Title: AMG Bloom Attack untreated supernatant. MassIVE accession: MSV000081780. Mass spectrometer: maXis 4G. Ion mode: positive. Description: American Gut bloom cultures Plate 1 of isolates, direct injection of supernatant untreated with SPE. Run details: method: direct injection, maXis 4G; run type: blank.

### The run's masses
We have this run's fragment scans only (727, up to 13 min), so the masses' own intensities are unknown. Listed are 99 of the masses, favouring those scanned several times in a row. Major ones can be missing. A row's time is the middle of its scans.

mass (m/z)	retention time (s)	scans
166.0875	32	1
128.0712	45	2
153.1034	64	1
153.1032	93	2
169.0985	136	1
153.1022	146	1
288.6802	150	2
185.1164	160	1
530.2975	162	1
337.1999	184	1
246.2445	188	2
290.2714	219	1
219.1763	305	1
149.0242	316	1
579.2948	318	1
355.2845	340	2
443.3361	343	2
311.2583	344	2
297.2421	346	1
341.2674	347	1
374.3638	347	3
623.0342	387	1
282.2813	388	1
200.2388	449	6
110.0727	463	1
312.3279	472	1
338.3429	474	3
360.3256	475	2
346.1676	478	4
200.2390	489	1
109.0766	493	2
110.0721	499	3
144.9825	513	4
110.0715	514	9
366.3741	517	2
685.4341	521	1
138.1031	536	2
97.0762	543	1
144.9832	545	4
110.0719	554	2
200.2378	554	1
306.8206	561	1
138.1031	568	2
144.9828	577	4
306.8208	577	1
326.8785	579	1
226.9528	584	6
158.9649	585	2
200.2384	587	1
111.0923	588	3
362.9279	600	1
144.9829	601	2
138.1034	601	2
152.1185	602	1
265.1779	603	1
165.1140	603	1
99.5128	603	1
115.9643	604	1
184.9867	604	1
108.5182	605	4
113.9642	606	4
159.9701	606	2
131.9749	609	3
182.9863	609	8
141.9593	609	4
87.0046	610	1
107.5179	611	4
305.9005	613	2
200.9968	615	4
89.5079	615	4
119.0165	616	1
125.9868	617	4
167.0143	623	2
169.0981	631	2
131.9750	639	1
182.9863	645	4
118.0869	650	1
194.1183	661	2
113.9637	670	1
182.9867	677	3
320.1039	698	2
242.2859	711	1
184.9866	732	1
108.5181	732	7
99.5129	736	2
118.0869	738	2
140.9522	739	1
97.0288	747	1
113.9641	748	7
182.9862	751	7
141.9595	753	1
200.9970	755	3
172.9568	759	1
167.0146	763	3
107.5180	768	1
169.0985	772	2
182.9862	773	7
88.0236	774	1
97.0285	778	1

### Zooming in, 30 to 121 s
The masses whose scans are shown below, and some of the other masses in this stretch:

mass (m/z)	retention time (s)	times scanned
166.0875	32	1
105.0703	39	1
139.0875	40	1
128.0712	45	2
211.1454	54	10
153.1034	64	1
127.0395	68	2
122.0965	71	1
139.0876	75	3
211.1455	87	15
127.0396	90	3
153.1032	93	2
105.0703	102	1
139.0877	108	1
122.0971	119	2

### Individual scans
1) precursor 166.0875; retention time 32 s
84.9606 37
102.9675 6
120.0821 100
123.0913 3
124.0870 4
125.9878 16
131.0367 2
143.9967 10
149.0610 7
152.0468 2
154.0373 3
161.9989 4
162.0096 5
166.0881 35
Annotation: Ion formula probably C9H12NO2+. The call may need more than this one scan.

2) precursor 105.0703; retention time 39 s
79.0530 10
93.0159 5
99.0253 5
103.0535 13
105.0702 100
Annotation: The ion is C8H9+. This scan alone may not settle the call.

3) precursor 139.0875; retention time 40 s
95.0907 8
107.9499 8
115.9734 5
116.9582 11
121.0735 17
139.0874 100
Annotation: Ion formula probably C7H11N2O+. This scan alone may not settle the call.

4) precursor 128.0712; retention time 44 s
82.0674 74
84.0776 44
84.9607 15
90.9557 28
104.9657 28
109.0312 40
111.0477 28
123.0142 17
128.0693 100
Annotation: Ion formula probably C6H10NO2+.

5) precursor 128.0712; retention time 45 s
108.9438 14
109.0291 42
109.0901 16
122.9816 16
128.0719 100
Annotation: Ion formula probably C6H10NO2+.

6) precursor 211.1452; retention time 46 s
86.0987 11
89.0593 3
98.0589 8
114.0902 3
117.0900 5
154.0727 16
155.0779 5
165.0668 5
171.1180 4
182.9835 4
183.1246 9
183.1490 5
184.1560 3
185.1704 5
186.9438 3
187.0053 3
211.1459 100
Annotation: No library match. Formula: undetermined. Mass differences fit CO to 183.1490. Small ions: 89.0593 C4H9O2+. Often a marker: 89.0593 (polyethylene glycol unit); isomers are possible.

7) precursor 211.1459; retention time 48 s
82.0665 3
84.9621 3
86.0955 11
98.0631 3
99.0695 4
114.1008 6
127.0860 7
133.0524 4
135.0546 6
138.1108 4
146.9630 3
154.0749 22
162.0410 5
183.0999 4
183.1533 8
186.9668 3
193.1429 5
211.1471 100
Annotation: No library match. Formula: undetermined.

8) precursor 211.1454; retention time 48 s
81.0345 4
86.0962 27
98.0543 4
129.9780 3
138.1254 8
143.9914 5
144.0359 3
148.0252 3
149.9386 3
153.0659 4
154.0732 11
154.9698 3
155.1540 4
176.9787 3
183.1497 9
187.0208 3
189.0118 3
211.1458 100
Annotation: Likely formula C11H18N2O2 ([M+H]+, ion C11H19N2O2+). (p = 0.78). Class: Carboxylic acids and derivatives.
Chance of each structure for C11H18N2O2 [M+H]+: Cyclo(proline-leucine), CC(C)CC1NC(=O)C2CCCN2C1=O 17%; CCCCC1NC(=O)C2CCCN2C1=O 4%; other 79%
Peak assignments: 81.0345 = C5H5O+ loss of C6H14N2O; 86.0962 = C5H12N+ loss of C6H7NO2; 153.0659 = C7H9N2O2+ loss of C4H10; 154.0732 = C7H10N2O2+•; 155.1540 = C9H19N2+ loss of C2O2; 183.1497 = C10H19N2O+ loss of CO; 211.1458 = C11H19N2O2+ precursor

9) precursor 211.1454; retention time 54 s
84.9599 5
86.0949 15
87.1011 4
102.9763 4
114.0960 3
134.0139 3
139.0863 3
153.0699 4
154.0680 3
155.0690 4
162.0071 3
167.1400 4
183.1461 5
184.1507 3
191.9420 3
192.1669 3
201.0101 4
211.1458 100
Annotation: Likely formula C11H18N2O2 ([M+H]+, ion C11H19N2O2+).

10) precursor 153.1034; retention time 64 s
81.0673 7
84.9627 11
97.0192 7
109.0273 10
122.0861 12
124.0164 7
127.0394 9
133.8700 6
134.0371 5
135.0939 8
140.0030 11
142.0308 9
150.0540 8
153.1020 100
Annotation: Ion formula probably C8H13N2O+. This scan alone may not settle the call.

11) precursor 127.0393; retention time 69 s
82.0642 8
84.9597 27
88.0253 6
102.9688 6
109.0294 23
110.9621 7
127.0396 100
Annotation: The ion is C6H7O3+. This scan alone may not settle the call.

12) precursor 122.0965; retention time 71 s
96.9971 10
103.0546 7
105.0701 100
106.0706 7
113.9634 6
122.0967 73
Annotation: The ion is C8H12N+. (p = 0.92).
Peak assignments: 105.0701 = C8H9+ loss of NH3; 122.0967 = C8H12N+ precursor

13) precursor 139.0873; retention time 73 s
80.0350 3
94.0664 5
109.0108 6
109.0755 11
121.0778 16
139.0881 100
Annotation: The ion is C7H11N2O+. This scan alone may not settle the call.

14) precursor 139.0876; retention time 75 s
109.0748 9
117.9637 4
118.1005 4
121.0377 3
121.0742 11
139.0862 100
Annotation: Ion formula probably C7H11N2O+. This scan alone may not settle the call.

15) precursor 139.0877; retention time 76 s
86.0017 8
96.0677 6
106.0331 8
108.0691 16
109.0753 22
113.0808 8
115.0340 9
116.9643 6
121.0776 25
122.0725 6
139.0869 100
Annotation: Ion formula probably C7H11N2O+. This scan alone may not settle the call.

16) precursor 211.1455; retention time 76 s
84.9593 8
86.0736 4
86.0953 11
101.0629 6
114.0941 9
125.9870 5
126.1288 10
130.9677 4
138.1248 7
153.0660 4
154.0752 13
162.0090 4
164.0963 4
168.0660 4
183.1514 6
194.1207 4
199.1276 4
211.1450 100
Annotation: Ion formula probably C11H19N2O2+.

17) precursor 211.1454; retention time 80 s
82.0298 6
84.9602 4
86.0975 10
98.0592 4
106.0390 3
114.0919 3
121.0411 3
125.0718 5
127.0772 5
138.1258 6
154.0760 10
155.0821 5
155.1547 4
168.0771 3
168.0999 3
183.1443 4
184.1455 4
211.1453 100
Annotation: Ion formula probably C11H19N2O2+.

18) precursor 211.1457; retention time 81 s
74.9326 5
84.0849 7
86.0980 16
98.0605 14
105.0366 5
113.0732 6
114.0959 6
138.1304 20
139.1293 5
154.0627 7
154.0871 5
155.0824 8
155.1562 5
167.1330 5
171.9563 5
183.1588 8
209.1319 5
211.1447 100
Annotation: Ion formula probably C11H19N2O2+.

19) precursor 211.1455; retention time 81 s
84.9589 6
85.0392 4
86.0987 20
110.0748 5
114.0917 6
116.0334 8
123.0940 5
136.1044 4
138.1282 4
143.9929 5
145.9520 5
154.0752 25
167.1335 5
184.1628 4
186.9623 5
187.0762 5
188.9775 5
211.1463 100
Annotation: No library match. Formula: undetermined. Small ions: 138.1282 C9H16N+, 114.0917 C6H12NO+, 85.0392 C3H5N2O+.

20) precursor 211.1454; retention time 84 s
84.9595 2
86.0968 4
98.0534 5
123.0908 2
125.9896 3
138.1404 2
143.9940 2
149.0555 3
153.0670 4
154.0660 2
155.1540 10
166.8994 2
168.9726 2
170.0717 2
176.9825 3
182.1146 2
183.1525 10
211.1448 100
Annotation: The ion is C11H19N2O2+. This scan alone may not settle the call.

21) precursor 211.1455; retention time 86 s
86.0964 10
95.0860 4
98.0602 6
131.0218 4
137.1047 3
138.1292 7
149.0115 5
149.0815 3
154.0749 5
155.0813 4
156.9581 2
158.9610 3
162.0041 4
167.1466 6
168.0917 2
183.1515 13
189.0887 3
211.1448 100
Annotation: Ion formula probably C11H19N2O2+.

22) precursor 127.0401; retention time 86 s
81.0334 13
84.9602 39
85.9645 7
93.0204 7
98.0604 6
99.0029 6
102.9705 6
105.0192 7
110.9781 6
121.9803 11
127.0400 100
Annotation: Ion formula probably C6H7O3+. This scan alone may not settle the call.

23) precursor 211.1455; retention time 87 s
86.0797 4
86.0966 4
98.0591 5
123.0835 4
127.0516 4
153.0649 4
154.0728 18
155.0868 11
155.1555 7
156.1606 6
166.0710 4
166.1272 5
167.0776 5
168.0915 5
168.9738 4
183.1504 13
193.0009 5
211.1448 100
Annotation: Tentatively Cyclo(proline-leucine), CC(C)CC1NC(=O)C2CCCN2C1=O or a related isomer (C11H18N2O2, [M+H]+).

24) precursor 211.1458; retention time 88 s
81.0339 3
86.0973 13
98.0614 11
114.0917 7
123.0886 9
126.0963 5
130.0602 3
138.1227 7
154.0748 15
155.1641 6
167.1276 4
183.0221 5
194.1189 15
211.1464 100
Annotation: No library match. Ranked ion formulas (unconfirmed): C11H19N2O2+ 0.82. Top candidate: [M+H]+ of C11H18N2O2. If C11H19N2O2+: assigned ions: 194.1189 C11H16NO2+, 114.0917 C6H12NO+, 86.0973 C5H12N+, 81.0339 C5H5O+. Mass differences fit NH3 to 194.1189.

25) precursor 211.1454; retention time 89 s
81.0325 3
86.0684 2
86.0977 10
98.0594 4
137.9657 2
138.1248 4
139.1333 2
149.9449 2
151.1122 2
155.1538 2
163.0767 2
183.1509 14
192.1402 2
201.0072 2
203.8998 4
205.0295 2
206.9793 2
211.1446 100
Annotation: The ion is C11H19N2O2+.

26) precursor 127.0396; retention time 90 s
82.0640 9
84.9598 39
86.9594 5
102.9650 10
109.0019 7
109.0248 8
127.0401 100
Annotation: Ion formula probably C6H7O3+. This scan alone may not settle the call.

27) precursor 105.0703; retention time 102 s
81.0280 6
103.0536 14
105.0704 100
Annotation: The ion is C8H9+. This scan alone may not settle the call.

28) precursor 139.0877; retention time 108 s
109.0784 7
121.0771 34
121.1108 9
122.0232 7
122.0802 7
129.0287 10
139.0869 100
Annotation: Ion formula probably C7H11N2O+. This scan alone may not settle the call.

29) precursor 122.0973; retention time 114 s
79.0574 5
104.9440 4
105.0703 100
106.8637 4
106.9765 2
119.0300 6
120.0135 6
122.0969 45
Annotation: Ion formula probably C8H12N+. This scan alone may not settle the call. (p = 0.87).
Peak assignments: 105.0703 = C8H9+ loss of NH3; 122.0969 = C8H12N+ precursor

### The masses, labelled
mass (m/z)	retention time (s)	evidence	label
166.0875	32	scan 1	tentatively C9H12NO2+
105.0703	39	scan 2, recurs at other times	probably C8H9+ (perhaps background, or a peak's tail)
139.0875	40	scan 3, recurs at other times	tentatively C7H11N2O+ (perhaps background, or a peak's tail)
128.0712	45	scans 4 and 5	tentatively C6H10NO2+
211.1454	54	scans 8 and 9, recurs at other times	probably C11H18N2O2 [M+H]+ (perhaps background, or a peak's tail)
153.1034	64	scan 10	tentatively C8H13N2O+
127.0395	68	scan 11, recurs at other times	probably C6H7O3+ (perhaps background, or a peak's tail)
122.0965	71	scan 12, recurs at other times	C8H12N+ (perhaps background, or a peak's tail)
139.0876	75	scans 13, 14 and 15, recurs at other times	probably C7H11N2O+ (perhaps background, or a peak's tail)
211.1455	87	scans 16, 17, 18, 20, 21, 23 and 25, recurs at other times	tentatively Cyclo(proline-leucine) or an isomer, C11H18N2O2 [M+H]+ (perhaps background, or a peak's tail)
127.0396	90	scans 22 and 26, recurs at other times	tentatively C6H7O3+ (perhaps background, or a peak's tail)
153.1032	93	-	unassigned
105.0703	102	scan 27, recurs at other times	probably C8H9+ (perhaps background, or a peak's tail)
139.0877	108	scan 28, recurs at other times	tentatively C7H11N2O+ (perhaps background, or a peak's tail)
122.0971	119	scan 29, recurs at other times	tentatively C8H12N+ (perhaps background, or a peak's tail)